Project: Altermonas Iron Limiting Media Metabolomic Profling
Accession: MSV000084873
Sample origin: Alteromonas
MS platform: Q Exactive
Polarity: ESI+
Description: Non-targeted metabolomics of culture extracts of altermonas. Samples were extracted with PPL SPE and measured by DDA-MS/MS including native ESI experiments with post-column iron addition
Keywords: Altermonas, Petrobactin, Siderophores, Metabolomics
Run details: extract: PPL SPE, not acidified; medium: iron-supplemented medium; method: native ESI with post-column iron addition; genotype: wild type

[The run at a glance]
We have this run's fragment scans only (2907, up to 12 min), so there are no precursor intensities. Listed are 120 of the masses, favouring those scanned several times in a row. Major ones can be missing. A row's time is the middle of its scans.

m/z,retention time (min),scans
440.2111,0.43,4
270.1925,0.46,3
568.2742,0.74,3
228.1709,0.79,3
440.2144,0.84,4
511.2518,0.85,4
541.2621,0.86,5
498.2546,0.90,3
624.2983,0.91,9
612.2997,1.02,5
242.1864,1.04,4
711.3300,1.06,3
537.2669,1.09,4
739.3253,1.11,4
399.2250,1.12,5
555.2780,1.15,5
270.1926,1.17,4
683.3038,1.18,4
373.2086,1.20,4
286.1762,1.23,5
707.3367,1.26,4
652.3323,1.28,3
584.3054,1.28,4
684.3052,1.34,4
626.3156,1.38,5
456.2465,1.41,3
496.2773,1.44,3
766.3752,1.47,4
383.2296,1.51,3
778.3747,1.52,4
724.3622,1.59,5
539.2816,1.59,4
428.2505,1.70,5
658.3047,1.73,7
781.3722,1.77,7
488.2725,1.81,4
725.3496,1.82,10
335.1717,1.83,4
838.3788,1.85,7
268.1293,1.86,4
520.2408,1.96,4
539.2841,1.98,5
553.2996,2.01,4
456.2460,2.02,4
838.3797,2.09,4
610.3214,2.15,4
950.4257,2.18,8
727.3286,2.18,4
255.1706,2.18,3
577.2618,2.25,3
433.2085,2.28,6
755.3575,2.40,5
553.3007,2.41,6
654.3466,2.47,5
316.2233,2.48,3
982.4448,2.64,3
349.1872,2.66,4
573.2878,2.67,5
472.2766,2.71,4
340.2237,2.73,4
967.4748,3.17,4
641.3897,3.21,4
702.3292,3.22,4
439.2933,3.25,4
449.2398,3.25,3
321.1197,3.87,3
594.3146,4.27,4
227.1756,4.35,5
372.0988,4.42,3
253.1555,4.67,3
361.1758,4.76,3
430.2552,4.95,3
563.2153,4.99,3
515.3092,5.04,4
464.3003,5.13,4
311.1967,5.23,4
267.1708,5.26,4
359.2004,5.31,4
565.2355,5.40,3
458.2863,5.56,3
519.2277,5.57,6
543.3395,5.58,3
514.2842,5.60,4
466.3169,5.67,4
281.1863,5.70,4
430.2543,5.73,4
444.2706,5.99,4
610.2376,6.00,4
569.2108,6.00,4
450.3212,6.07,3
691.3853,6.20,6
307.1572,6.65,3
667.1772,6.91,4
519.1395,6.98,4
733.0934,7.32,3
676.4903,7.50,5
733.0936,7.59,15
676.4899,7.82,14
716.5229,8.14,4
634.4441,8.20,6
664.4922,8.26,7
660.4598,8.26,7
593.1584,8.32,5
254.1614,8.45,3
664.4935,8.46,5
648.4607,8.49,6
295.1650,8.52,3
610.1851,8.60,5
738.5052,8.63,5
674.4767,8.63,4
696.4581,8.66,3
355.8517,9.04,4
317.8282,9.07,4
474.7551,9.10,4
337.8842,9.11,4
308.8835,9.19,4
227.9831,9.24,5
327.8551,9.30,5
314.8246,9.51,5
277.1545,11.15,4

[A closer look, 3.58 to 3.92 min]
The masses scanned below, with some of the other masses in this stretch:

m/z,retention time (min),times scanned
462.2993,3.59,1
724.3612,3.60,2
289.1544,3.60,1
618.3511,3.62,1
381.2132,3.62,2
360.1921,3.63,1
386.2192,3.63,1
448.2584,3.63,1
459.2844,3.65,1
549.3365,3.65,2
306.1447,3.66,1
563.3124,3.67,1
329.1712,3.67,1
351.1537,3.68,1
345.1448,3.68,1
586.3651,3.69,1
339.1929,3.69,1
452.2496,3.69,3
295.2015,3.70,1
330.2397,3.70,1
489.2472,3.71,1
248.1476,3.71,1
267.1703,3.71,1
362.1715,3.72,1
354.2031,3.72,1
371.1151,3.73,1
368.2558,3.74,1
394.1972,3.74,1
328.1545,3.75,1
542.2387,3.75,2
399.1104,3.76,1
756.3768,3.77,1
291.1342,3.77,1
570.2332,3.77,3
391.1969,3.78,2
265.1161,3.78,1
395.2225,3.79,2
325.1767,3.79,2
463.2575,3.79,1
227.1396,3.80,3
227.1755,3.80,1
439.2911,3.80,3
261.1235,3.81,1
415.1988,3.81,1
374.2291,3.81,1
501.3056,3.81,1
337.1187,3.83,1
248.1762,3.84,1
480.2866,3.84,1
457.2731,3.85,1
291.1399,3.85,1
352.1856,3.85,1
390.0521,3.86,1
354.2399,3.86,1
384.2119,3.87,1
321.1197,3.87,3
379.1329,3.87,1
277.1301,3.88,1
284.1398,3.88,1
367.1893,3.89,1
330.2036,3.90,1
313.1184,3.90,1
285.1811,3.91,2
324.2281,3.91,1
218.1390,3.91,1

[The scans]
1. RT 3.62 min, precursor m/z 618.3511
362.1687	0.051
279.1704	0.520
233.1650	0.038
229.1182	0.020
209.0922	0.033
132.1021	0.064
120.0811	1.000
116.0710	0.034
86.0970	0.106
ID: Low-mass fragments fit 132.1021 C6H14NO2+, 120.0811 C8H10N+, 86.0970 C5H12N+. Possible markers: 120.0811 (phenylalanine immonium).

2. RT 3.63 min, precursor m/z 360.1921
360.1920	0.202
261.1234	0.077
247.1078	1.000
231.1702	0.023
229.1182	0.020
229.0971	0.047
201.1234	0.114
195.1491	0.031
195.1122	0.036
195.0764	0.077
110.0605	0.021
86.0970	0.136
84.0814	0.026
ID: C19H26N3O4+ fits the precursor's mass; [M+H]+ of C19H25N3O4. Structure not assigned.
Fragment ions: 86.0970 C5H12N+; 195.0764 C9H11N2O3+ (C10H15NO lost); 201.1234 C9H17N2O3+ (C10H9NO lost); 229.0971 C13H13N2O2+ (C6H13NO2 lost); 247.1078 C13H15N2O3+ (C6H11NO lost); 261.1234 C14H17N2O3+ (C5H9NO lost); 360.1920 C19H26N3O4+ (precursor)

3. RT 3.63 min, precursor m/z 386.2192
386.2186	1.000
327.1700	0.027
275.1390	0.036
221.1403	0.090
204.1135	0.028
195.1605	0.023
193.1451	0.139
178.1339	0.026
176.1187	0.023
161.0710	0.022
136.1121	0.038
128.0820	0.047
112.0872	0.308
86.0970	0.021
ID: Likely formula C20H27N5O3 ([M+H]+, ion C20H28N5O3+). Confidence 0.75.
Fragment ions: 86.0970 C5H12N+; 112.0872 C5H10N3+; 128.0820 C5H10N3O+; 136.1121 C9H14N+; 161.0710 C9H9N2O+; 176.1187 C10H14N3+; 178.1339 C10H16N3+; 193.1451 C10H17N4+ (C10H11NO3 lost); 195.1605 C10H19N4+ (C10H9NO3 lost); 204.1135 C11H14N3O+ (C9H14N2O2 lost); 275.1390 C15H19N2O3+ (C5H9N3 lost); 327.1700 C19H23N2O3+ (CH5N3 lost); 386.2186 C20H28N5O3+ (precursor)

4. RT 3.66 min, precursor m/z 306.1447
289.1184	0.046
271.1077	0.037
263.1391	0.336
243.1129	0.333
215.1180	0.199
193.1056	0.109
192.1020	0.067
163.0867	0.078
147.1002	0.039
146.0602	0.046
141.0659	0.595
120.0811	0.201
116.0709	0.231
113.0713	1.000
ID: Likely formula C15H19N3O4 ([M+H]+, ion C15H20N3O4+). Confidence 0.93. Likely class: Carboxylic acids and derivatives.
Fragment ions: 113.0713 C5H9N2O+ (C10H11NO3 lost); 116.0709 C5H10NO2+ (C10H10N2O2 lost); 120.0811 C8H10N+ (C7H10N2O4 lost); 141.0659 C6H9N2O2+ (C9H11NO2 lost); 146.0602 C9H8NO+ (C6H12N2O3 lost); 163.0867 C9H11N2O+ (C6H9NO3 lost); 192.1020 C11H14NO2+ (C4H6N2O2 lost); 215.1180 C13H15N2O+ (C2H5NO3 lost); 243.1129 C14H15N2O2+ (CH5NO2 lost); 263.1391 C14H19N2O3+ (HNCO lost); 289.1184 C15H17N2O4+ (NH3 lost)
Chance of each structure for C15H19N3O4 [M+H]+: NC(=O)N1CCCC1C(=O)NC(Cc1ccccc1)C(=O)O (in silico), p=0.05; NC(=O)NC(Cc1ccccc1)C(=O)N1CCCC1C(=O)O (in silico), p=0.05; other, p=0.90

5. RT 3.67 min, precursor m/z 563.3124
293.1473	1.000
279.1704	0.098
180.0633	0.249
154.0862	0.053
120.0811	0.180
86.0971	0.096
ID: Low-mass fragments fit 120.0811 C8H10N+, 86.0971 C5H12N+. Possible markers: 120.0811 (phenylalanine immonium).

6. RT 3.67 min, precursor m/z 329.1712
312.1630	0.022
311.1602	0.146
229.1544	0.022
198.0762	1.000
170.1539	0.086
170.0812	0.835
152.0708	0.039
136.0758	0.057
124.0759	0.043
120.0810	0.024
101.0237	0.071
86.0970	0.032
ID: Likely formula C15H24N2O6 ([M+H]+, ion C15H25N2O6+). Confidence 0.99.
Fragment ions: 101.0237 C4H5O3+; 124.0759 C7H10NO+; 136.0758 C8H10NO+ (C7H15NO5 lost); 170.0812 C8H12NO3+ (C7H13NO3 lost); 170.1539 C10H20NO+ (C5H5NO5 lost); 198.0762 C9H12NO4+ (C6H13NO2 lost); 311.1602 C15H23N2O5+ (H2O lost)
Chance of each structure for C15H24N2O6 [M+H]+: CCC(C)C(NC(=O)C1CCCN1C(=O)CCC(=O)O)C(=O)O (in silico), p=0.14; CC(C)CC(NC(=O)C1CCCN1C(=O)CCC(=O)O)C(=O)O (in silico), p=0.06; other, p=0.80

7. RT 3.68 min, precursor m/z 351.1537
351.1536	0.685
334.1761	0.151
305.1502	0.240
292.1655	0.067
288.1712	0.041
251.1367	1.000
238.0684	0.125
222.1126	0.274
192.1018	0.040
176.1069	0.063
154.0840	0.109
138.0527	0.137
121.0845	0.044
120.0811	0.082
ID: Appears at about the same time as scan 6, and together they fit one molecule, C15H24N2O6, as [M+H]+ there and [M+Na]+ here. The ion is then C15H24N2NaO6+.
Fragment ions: 120.0811 C8H10N+; 138.0527 C5H9NNaO2+; 154.0840 C6H13NNaO2+ (C9H11NO4 lost); 176.1069 C11H14NO+ (C4H10NNaO5 lost); 222.1126 C12H16NO3+ (C3H8NNaO3 lost); 238.0684 C9H13NNaO5+ (C6H11NO lost); 251.1367 C11H20N2NaO3+ (C4H4O3 lost); 351.1536 C15H24N2NaO6+ (precursor)

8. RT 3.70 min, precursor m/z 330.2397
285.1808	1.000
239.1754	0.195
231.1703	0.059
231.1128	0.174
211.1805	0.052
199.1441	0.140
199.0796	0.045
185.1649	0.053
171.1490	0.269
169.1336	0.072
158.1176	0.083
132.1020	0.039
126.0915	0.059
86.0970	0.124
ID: Tentative composition C16H32N3O4+. A better scan would help confirm this. Confidence 0.72.
Fragment ions: 86.0970 C5H12N+; 126.0915 C7H12NO+; 158.1176 C8H16NO2+ (C8H16N2O2 lost); 169.1336 C9H17N2O+ (C7H15NO3 lost); 171.1490 C9H19N2O+ (C7H13NO3 lost); 185.1649 C10H21N2O+ (C6H11NO3 lost); 199.1441 C10H19N2O2+ (C6H13NO2 lost); 211.1805 C12H23N2O+ (C4H9NO3 lost); 231.1703 C11H23N2O3+ (C5H9NO lost); 239.1754 C13H23N2O2+ (C3H9NO2 lost); 285.1808 C14H25N2O4+ (C2H7N lost)
Chance of each structure for C16H31N3O4 [M+H]+: Leu-Val-Val, CC(C)CC(N)C(=O)NC(C(=O)NC(C(=O)O)C(C)C)C(C)C, p=0.07; Ile-Val-Val, CCC(C)C(N)C(=O)NC(C(=O)NC(C(=O)O)C(C)C)C(C)C, p=0.03; Val-Ile-Val, CCC(C)C(NC(=O)C(N)C(C)C)C(=O)NC(C(=O)O)C(C)C, p=0.03; other, p=0.87

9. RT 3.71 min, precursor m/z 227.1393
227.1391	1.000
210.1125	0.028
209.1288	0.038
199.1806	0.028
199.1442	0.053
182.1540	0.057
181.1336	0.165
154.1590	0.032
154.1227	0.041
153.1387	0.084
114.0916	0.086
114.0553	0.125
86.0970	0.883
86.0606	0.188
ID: Likely formula C11H18N2O3 ([M+H]+, ion C11H19N2O3+). Confidence 0.96. Likely class: Carboxylic acids and derivatives.
Fragment ions: 86.0606 C4H8NO+ (C7H11NO2 lost); 86.0970 C5H12N+ (C6H7NO3 lost); 114.0553 C5H8NO2+ (C6H11NO lost); 114.0916 C6H12NO+ (C5H7NO2 lost); 153.1387 C9H17N2+ (C2H2O3 lost); 154.1227 C9H16NO+ (C2H3NO2 lost); 181.1336 C10H17N2O+ (CH2O2 lost); 199.1442 C10H19N2O2+ (CO lost); 209.1288 C11H17N2O2+ (H2O lost); 227.1391 C11H19N2O3+ (precursor)
Chance of each structure for C11H18N2O3 [M+H]+: CC(C)CC1NC(=O)C2C(O)CCN2C1=O, p=0.27; cyclo(L-Leu-L-4-Hyp), CC(C)CC1NC(=O)C2CC(O)CN2C1=O, p=0.12; cyclo(2-Hydroxy-Pro-Leu), CC(C)CC1NC(=O)C2(O)CCCN2C1=O, p=0.09; CCC(C)C1NC(=O)C2C(O)CCN2C1=O, p=0.06; CC(C)CC1N=C(O)C2CCC(O)N2C1=O, p=0.06; other, p=0.40

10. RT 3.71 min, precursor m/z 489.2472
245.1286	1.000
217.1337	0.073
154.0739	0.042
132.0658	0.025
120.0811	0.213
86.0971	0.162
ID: Tentative composition C28H33N4O4+. A better scan would help confirm this. Confidence 0.87.
Fragment ions: 86.0971 C5H12N+; 120.0811 C8H10N+; 217.1337 C13H17N2O+; 245.1286 C14H17N2O2+

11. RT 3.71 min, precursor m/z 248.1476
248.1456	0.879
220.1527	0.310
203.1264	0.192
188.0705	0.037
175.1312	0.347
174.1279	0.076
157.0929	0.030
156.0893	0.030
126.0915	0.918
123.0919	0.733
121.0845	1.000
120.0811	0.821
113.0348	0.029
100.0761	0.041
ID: Neutral losses: CO to 220.1527, CH3NO to 203.1264. Low-mass fragments fit 174.1279 C12H16N+, 126.0915 C7H12NO+, 123.0919 C7H11N2+, 120.0811 C8H10N+. Possible markers: 120.0811 (phenylalanine immonium).

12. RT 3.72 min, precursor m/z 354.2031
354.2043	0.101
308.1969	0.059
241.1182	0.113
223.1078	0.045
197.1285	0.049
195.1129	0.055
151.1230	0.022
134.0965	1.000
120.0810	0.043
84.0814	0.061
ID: C17H28N3O5+ fits the precursor's mass; [M+H]+ of C17H27N3O5. Structure not assigned.
Fragment ions: 84.0814 C5H10N+; 120.0810 C8H10N+; 134.0965 C9H12N+; 195.1129 C10H15N2O2+ (C7H13NO3 lost); 197.1285 C10H17N2O2+ (C7H11NO3 lost); 223.1078 C11H15N2O3+ (C6H13NO2 lost); 241.1182 C11H17N2O4+ (C6H11NO lost); 308.1969 C16H26N3O3+ (CH2O2 lost); 354.2043 C17H28N3O5+ (precursor)

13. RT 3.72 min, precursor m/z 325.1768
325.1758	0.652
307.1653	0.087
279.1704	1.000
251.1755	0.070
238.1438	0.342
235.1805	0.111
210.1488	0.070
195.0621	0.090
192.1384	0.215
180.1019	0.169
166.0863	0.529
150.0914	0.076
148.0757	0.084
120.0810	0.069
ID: Likely formula C16H24N2O5 ([M+H]+, ion C16H25N2O5+). Confidence 0.81. Likely class: Carboxylic acids and derivatives.
Fragment ions: 120.0810 C8H10N+; 148.0757 C9H10NO+ (C7H15NO4 lost); 150.0914 C9H12NO+ (C7H13NO4 lost); 166.0863 C9H12NO2+ (C7H13NO3 lost); 180.1019 C10H14NO2+ (C6H11NO3 lost); 192.1384 C12H18NO+ (C4H7NO4 lost); 210.1488 C12H20NO2+ (C4H5NO3 lost); 235.1805 C14H23N2O+ (C2H2O4 lost); 238.1438 C13H20NO3+ (C3H5NO2 lost); 251.1755 C14H23N2O2+ (C2H2O3 lost); 279.1704 C15H23N2O3+ (CH2O2 lost); 307.1653 C16H23N2O4+ (H2O lost); 325.1758 C16H25N2O5+ (precursor)

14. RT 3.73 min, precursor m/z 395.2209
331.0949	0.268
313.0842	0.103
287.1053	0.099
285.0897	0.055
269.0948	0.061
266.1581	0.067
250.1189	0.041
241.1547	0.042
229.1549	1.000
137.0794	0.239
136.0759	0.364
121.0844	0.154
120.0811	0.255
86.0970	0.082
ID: Low-mass fragments fit 136.0759 C8H10NO+, 120.0811 C8H10N+, 86.0970 C5H12N+. Possible markers: 136.0759 (tyrosine immonium), 120.0811 (phenylalanine immonium).

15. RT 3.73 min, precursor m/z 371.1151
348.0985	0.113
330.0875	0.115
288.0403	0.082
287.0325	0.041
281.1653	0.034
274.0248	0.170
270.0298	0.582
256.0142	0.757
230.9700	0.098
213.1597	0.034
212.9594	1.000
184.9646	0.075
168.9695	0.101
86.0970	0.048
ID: Likely iron adduct ion: FeC16H27O6+. Confidence 0.80.

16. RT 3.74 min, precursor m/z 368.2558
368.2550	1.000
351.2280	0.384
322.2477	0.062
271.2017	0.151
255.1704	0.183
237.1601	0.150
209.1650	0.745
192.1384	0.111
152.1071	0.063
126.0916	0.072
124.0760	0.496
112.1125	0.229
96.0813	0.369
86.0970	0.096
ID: Tentative composition C19H34N3O4+. Confidence 0.80.
Fragment ions: 86.0970 C5H12N+; 96.0813 C6H10N+; 112.1125 C7H14N+; 124.0760 C7H10NO+; 126.0916 C7H12NO+; 152.1071 C9H14NO+; 192.1384 C12H18NO+ (C7H16N2O3 lost); 209.1650 C12H21N2O+ (C7H13NO3 lost); 237.1601 C13H21N2O2+ (C6H13NO2 lost); 255.1704 C13H23N2O3+ (C6H11NO lost); 271.2017 C14H27N2O3+ (C5H7NO lost); 322.2477 C18H32N3O2+ (CH2O2 lost); 351.2280 C19H31N2O4+ (NH3 lost); 368.2550 C19H34N3O4+ (precursor)

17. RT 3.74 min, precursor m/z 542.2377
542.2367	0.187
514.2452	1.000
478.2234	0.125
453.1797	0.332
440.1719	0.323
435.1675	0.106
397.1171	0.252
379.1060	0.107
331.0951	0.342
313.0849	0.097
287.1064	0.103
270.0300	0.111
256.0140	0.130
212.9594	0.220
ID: Neutral losses: CH2O2 + H2O to 478.2234.

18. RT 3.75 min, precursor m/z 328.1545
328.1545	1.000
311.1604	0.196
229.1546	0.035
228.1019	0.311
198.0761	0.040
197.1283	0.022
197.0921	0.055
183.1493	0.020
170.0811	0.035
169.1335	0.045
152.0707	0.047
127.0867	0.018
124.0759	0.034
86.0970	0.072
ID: Likely formula C19H21NO4 ([M+H]+, ion C19H22NO4+). Confidence 0.72.
Fragment ions: 86.0970 C5H12N+; 124.0759 C7H10NO+; 152.0707 C8H10NO2+ (C11H12O2 lost); 170.0811 C8H12NO3+ (C11H10O lost); 198.0761 C9H12NO4+ (C10H10 lost); 228.1019 C14H14NO2+ (C5H8O2 lost); 328.1545 C19H22NO4+ (precursor)

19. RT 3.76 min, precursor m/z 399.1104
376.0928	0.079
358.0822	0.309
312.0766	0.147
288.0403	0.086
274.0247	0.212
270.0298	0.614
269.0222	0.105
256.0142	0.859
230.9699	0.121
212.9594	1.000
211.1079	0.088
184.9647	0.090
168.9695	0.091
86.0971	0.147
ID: Low-mass fragments fit 86.0971 C5H12N+.

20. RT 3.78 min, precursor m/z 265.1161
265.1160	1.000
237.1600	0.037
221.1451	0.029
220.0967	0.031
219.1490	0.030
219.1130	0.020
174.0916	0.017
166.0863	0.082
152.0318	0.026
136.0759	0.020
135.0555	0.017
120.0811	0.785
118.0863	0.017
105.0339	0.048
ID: Low-mass fragments fit 120.0811 C8H10N+. Possible markers: 120.0811 (phenylalanine immonium). Candidate ion formulas, none certain: C11H18N2NaO4+ 0.10.

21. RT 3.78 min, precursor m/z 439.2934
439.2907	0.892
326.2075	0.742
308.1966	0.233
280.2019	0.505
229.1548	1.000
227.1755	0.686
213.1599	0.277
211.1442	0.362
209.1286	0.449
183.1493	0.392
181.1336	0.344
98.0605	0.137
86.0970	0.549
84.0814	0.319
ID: Likely formula C22H38N4O5 ([M+H]+, ion C22H39N4O5+). Confidence 0.93.
Fragment ions: 84.0814 C5H10N+; 86.0970 C5H12N+; 98.0605 C5H8NO+; 181.1336 C10H17N2O+; 183.1493 C10H19N2O+; 209.1286 C11H17N2O2+; 211.1442 C11H19N2O2+; 213.1599 C11H21N2O2+; 227.1755 C12H23N2O2+; 229.1548 C11H21N2O3+; 280.2019 C15H26N3O2+ (C7H13NO3 lost); 308.1966 C16H26N3O3+ (C6H13NO2 lost); 326.2075 C16H28N3O4+ (C6H11NO lost); 439.2907 C22H39N4O5+ (precursor)

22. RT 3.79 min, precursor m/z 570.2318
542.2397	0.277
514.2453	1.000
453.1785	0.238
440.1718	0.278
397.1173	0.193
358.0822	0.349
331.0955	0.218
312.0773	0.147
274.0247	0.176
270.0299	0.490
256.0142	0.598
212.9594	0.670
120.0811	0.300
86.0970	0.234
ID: Low-mass fragments fit 120.0811 C8H10N+, 86.0970 C5H12N+. Possible markers: 120.0811 (phenylalanine immonium), 86.0970 (leucine or isoleucine immonium). Candidate ion formulas, none certain: C22H40N3O12S+ 0.08.

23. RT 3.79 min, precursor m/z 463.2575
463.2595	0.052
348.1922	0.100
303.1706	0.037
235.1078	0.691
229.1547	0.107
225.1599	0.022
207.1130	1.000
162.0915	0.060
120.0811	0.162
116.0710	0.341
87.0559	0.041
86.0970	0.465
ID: Likely formula C23H34N4O6 ([M+H]+, ion C23H35N4O6+). Confidence 1.00. Likely class: Polypeptides.
Fragment ions: 86.0970 C5H12N+; 87.0559 C3H7N2O+; 116.0710 C5H10NO2+; 120.0811 C8H10N+; 162.0915 C10H12NO+; 207.1130 C11H15N2O2+; 229.1547 C11H21N2O3+; 235.1078 C12H15N2O3+; 348.1922 C18H26N3O4+ (C5H9NO2 lost); 463.2595 C23H35N4O6+ (precursor)
Chance of each structure for C23H34N4O6 [M+H]+: CCC(C)C(NC(=O)C(Cc1ccccc1)NC(=O)C(N)CO)C(=O)N1CCCC1C(=O)O (in silico), p=0.07; CC(C)CC(NC(=O)C(Cc1ccccc1)NC(=O)C(N)CO)C(=O)N1CCCC1C(=O)O (in silico), p=0.07; other, p=0.86

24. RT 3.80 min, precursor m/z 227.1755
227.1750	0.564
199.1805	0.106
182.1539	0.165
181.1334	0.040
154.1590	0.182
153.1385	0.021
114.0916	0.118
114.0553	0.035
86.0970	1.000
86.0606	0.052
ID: Tentatively Cyclo(L-leucyl-leucyl), CC(C)CC1NC(=O)C(CC(C)C)NC1=O or a related isomer (C12H22N2O2, [M+H]+). Confidence 0.52. Likely class: Carboxylic acids and derivatives.
Fragment ions: 86.0606 C4H8NO+ (C8H15NO lost); 86.0970 C5H12N+ (C7H11NO2 lost); 114.0916 C6H12NO+ (C6H11NO lost); 154.1590 C10H20N+ (C2H3NO2 lost); 182.1539 C11H20NO+ (CH3NO lost); 199.1805 C11H23N2O+ (CO lost); 227.1750 C12H23N2O2+ (precursor)
Chance of each structure for C12H22N2O2 [M+H]+: Cyclo(L-leucyl-leucyl), CC(C)CC1NC(=O)C(CC(C)C)NC1=O, p=0.49; Cyclo-(Leu-Ile), CCC(C)C1N=C(O)C(CC(C)C)N=C1O, p=0.04; other, p=0.47

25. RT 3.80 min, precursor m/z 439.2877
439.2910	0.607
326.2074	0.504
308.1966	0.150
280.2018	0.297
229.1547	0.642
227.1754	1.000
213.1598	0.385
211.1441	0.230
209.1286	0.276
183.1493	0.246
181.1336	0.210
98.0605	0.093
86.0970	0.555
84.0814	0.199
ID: Low-mass fragments fit 98.0605 C5H8NO+, 86.0970 C5H12N+, 84.0814 C5H10N+. Possible markers: 86.0970 (leucine or isoleucine immonium), 84.0814 (lysine or pipecolate immonium).

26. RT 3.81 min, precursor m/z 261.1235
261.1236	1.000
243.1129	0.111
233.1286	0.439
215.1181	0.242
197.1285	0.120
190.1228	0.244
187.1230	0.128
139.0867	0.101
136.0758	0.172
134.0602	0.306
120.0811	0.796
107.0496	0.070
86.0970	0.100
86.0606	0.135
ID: Ion formula C14H17N2O3+; adduct and structure open. Confidence 1.00. Likely class: Carboxylic acids and derivatives.
Fragment ions: 86.0606 C4H8NO+ (C10H9NO2 lost); 86.0970 C5H12N+ (C9H5NO3 lost); 107.0496 C7H7O+ (C7H10N2O2 lost); 120.0811 C8H10N+ (C6H7NO3 lost); 134.0602 C8H8NO+ (C6H9NO2 lost); 136.0758 C8H10NO+ (C6H7NO2 lost); 139.0867 C7H11N2O+ (C7H6O2 lost); 187.1230 C12H15N2+ (C2H2O3 lost); 190.1228 C12H16NO+ (C2HNO2 lost); 215.1181 C13H15N2O+ (CH2O2 lost); 233.1286 C13H17N2O2+ (CO lost); 243.1129 C14H15N2O2+ (H2O lost); 261.1236 C14H17N2O3+ (precursor)

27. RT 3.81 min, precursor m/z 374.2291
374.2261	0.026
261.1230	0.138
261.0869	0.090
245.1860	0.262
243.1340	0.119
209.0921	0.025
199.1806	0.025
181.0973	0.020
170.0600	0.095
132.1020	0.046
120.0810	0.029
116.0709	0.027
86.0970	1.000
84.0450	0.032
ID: Tentatively CC(C)CC(NC(=O)C(CC(C)C)NC(=O)CCC(N)C(=O)O)C(=O)O or a related isomer (C17H31N3O6, [M+H]+). Confidence 0.51. Likely class: Carboxylic acids and derivatives.
Fragment ions: 86.0970 C5H12N+; 132.1020 C6H14NO2+; 170.0600 C11H8NO+; 243.1340 C11H19N2O4+ (C6H13NO2 lost); 245.1860 C12H25N2O3+ (C5H7NO3 lost); 261.1230 C14H17N2O3+; 374.2261 C17H32N3O6+ (precursor)
Chance of each structure for C17H31N3O6 [M+H]+: CC(C)CC(NC(=O)C(CC(C)C)NC(=O)CCC(N)C(=O)O)C(=O)O, p=0.41; CCCCC(NC(=O)C(CC(C)C)NC(=O)CCC(N)C(=O)O)C(=O)O, p=0.04; other, p=0.55

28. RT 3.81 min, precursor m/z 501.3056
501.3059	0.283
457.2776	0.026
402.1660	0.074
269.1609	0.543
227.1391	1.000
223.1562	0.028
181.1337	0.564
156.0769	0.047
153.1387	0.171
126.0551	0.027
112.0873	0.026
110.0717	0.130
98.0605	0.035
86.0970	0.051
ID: Low-mass fragments fit 153.1387 C9H17N2+, 86.0970 C5H12N+.

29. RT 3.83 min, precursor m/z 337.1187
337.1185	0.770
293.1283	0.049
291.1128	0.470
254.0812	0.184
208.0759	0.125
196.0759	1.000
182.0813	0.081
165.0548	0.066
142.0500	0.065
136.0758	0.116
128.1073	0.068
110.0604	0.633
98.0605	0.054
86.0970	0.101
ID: Likely formula C19H16N2O4 ([M+H]+, ion C19H17N2O4+). Confidence 0.75.
Fragment ions: 98.0605 C5H8NO+; 110.0604 C6H8NO+; 136.0758 C8H10NO+; 142.0500 C6H8NO3+ (C13H9NO lost); 165.0548 C9H9O3+ (C10H8N2O lost); 182.0813 C9H12NO3+ (C10H5NO lost); 196.0759 C13H10NO+ (C6H7NO3 lost); 208.0759 C14H10NO+ (C5H7NO3 lost); 254.0812 C15H12NO3+ (C4H5NO lost); 291.1128 C18H15N2O2+ (CH2O2 lost); 293.1283 C18H17N2O2+ (CO2 lost); 337.1185 C19H17N2O4+ (precursor)

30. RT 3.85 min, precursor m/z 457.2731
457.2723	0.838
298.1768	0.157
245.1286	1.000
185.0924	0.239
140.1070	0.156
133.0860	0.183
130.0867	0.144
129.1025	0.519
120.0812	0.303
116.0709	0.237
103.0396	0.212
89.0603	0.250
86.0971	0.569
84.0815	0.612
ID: Candidate ion formulas, none certain: C23H41N2O5S+ 0.71. Top candidate: [M+H]+ of C23H40N2O5S. Assuming C23H41N2O5S+: assigned ions: 245.1286 C14H17N2O2+, 185.0924 C8H13N2O3+, 140.1070 C8H14NO+, 130.0867 C6H12NO2+, 129.1025 C6H13N2O+, 120.0812 C8H10N+, 116.0709 C5H10NO2+, 103.0396 C4H7O3+, 86.0971 C5H12N+, 84.0815 C5H10N+.

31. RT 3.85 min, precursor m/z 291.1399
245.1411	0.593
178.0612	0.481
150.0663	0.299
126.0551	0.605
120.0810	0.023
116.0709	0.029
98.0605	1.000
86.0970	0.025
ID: Unassigned.

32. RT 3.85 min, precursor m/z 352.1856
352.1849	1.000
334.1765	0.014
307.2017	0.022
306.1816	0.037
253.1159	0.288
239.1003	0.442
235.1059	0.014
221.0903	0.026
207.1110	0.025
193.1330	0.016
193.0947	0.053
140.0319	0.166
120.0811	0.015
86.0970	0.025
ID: Tentative composition C15H27N3NaO5+. Confidence 0.71.
Fragment ions: 86.0970 C5H12N+; 140.0319 C4H7NNaO3+; 193.0947 C8H14N2NaO2+ (C7H13NO3 lost); 207.1110 C9H16N2NaO2+ (C6H11NO3 lost); 221.0903 C9H14N2NaO3+ (C6H13NO2 lost); 239.1003 C9H16N2NaO4+ (C6H11NO lost); 253.1159 C10H18N2NaO4+ (C5H9NO lost); 352.1849 C15H27N3NaO5+ (precursor)

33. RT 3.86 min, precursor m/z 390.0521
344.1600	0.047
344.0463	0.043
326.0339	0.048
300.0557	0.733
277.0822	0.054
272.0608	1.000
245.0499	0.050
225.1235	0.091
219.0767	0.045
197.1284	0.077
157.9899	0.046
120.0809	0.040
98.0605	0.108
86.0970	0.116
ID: Tentative composition C17H14Cl2N5O2+. Confidence 0.59.
Fragment ions: 98.0605 C5H8NO+; 120.0809 C8H10N+; 344.0463 C16H12Cl2N5+ (CH2O2 lost)
Chance of each structure for C17H13Cl2N5O2 [M+H]+: O=C1c2c(Cl)cccc2-n2cnc(-c3nnc(CCl)o3)c2C2CCCN12, p=0.14; other, p=0.86

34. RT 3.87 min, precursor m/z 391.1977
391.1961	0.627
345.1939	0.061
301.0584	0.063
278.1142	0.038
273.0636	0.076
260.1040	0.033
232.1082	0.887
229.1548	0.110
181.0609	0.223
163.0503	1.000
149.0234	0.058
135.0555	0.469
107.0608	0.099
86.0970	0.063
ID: Likely formula C19H26N4O5 ([M+H]+, ion C19H27N4O5+). Confidence 0.93. Likely class: Carboxylic acids and derivatives.
Fragment ions: 86.0970 C5H12N+; 107.0608 C6H7N2+; 135.0555 C7H7N2O+; 149.0234 C8H5O3+; 163.0503 C8H7N2O2+; 181.0609 C8H9N2O3+; 229.1548 C11H21N2O3+ (C8H6N2O2 lost); 232.1082 C12H14N3O2+ (C7H13NO3 lost); 345.1939 C18H25N4O3+ (CH2O2 lost); 391.1961 C19H27N4O5+ (precursor)

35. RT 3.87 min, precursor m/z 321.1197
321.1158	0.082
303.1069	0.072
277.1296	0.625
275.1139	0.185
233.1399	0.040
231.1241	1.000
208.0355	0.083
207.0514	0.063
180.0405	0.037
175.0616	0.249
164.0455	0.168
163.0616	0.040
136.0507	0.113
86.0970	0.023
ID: Likely formula C14H16N4O5 ([M+H]+, ion C14H17N4O5+). Confidence 1.00. Likely class: Carboxylic acids and derivatives.
Fragment ions: 136.0507 C6H6N3O+ (C8H11NO4 lost); 163.0616 C7H7N4O+ (C7H10O4 lost); 164.0455 C7H6N3O2+ (C7H11NO3 lost); 175.0616 C8H7N4O+ (C6H10O4 lost); 207.0514 C8H7N4O3+ (C6H10O2 lost); 208.0355 C8H6N3O4+ (C6H11NO lost); 231.1241 C12H15N4O+ (C2H2O4 lost); 275.1139 C13H15N4O3+ (CH2O2 lost); 277.1296 C13H17N4O3+ (CO2 lost); 321.1158 C14H17N4O5+ (precursor)

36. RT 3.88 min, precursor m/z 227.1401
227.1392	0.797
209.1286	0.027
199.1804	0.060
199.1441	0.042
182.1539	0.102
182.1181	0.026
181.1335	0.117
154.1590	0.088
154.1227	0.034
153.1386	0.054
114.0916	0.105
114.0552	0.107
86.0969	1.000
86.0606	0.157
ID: Ion formula C11H19N2O3+; adduct and structure open. Confidence 1.00. Likely class: Carboxylic acids and derivatives.
Fragment ions: 86.0606 C4H8NO+ (C7H11NO2 lost); 86.0969 C5H12N+ (C6H7NO3 lost); 114.0552 C5H8NO2+ (C6H11NO lost); 114.0916 C6H12NO+ (C5H7NO2 lost); 153.1386 C9H17N2+ (C2H2O3 lost); 181.1335 C10H17N2O+ (CH2O2 lost); 199.1441 C10H19N2O2+ (CO lost); 227.1392 C11H19N2O3+ (precursor)

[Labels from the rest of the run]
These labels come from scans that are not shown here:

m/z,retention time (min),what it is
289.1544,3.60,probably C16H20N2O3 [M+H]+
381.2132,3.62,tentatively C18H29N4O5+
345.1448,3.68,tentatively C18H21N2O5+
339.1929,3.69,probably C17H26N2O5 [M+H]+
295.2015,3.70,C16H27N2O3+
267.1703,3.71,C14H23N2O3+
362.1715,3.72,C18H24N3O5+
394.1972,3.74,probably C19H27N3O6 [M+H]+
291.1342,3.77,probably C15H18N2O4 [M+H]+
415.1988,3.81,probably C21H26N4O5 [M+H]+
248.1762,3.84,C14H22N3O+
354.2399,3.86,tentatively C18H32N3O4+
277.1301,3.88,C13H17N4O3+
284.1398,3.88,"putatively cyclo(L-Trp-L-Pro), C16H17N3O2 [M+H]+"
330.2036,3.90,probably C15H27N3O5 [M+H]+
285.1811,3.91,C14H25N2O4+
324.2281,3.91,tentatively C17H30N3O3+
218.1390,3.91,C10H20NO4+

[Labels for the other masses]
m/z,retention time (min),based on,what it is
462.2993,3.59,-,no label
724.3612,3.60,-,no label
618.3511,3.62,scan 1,no label
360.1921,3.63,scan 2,probably C19H25N3O4 [M+H]+
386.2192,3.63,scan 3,probably C20H27N5O3 [M+H]+
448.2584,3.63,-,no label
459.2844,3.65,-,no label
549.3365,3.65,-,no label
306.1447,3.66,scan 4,probably C15H19N3O4 [M+H]+
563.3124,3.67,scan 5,no label
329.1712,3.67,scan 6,probably C15H24N2O6 [M+H]+
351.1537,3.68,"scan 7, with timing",probably [M+Na]+ of the molecule that gives 329.1712 (C15H24N2O6)
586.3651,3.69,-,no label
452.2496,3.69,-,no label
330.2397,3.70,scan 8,tentatively C16H32N3O4+
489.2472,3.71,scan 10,tentatively C28H33N4O4+
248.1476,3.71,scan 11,no label
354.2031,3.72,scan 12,probably C17H27N3O5 [M+H]+
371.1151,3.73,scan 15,probably an iron adduct ion
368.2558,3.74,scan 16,tentatively C19H34N3O4+
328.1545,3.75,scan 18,probably C19H21NO4 [M+H]+
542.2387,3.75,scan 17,no label
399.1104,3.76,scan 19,no label
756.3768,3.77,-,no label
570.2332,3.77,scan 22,no label
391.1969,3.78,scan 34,probably C19H26N4O5 [M+H]+
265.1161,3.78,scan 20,no label
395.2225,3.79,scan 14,no label
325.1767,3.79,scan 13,probably C16H24N2O5 [M+H]+
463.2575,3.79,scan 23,probably C23H34N4O6 [M+H]+
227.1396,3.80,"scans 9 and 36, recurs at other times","probably C11H18N2O3 [M+H]+ (perhaps background, or a peak's tail)"
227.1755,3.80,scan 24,"tentatively Cyclo(L-leucyl-leucyl) or an isomer, C12H22N2O2 [M+H]+"
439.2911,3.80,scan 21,probably C22H38N4O5 [M+H]+
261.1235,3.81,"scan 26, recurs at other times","C14H17N2O3+ (perhaps background, or a peak's tail)"
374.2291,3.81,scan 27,"tentatively CC(C)CC(NC(=O)C(CC(C)C)NC(=O)CCC(N)C(=O)O)C(=O)O or an isomer, C17H31N3O6 [M+H]+"
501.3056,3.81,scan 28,no label
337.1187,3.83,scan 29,probably C19H16N2O4 [M+H]+
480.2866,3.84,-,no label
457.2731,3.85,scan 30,no label
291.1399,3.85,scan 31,no label
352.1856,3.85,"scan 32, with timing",probably [M+Na]+ of the molecule that gives 330.2036 (C15H27N3O5)
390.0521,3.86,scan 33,tentatively C17H14Cl2N5O2+
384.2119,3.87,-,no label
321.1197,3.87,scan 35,probably C14H16N4O5 [M+H]+
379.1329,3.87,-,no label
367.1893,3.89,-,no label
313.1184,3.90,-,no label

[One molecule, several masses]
- At 3.67 min, 2 masses probably come from one molecule, C15H24N2O6: 329.1712 [M+H]+ and 351.1537 [M+Na]+.
- At 3.90 min, 2 masses probably come from one molecule, C15H27N3O5: 330.2036 [M+H]+ and 352.1856 [M+Na]+.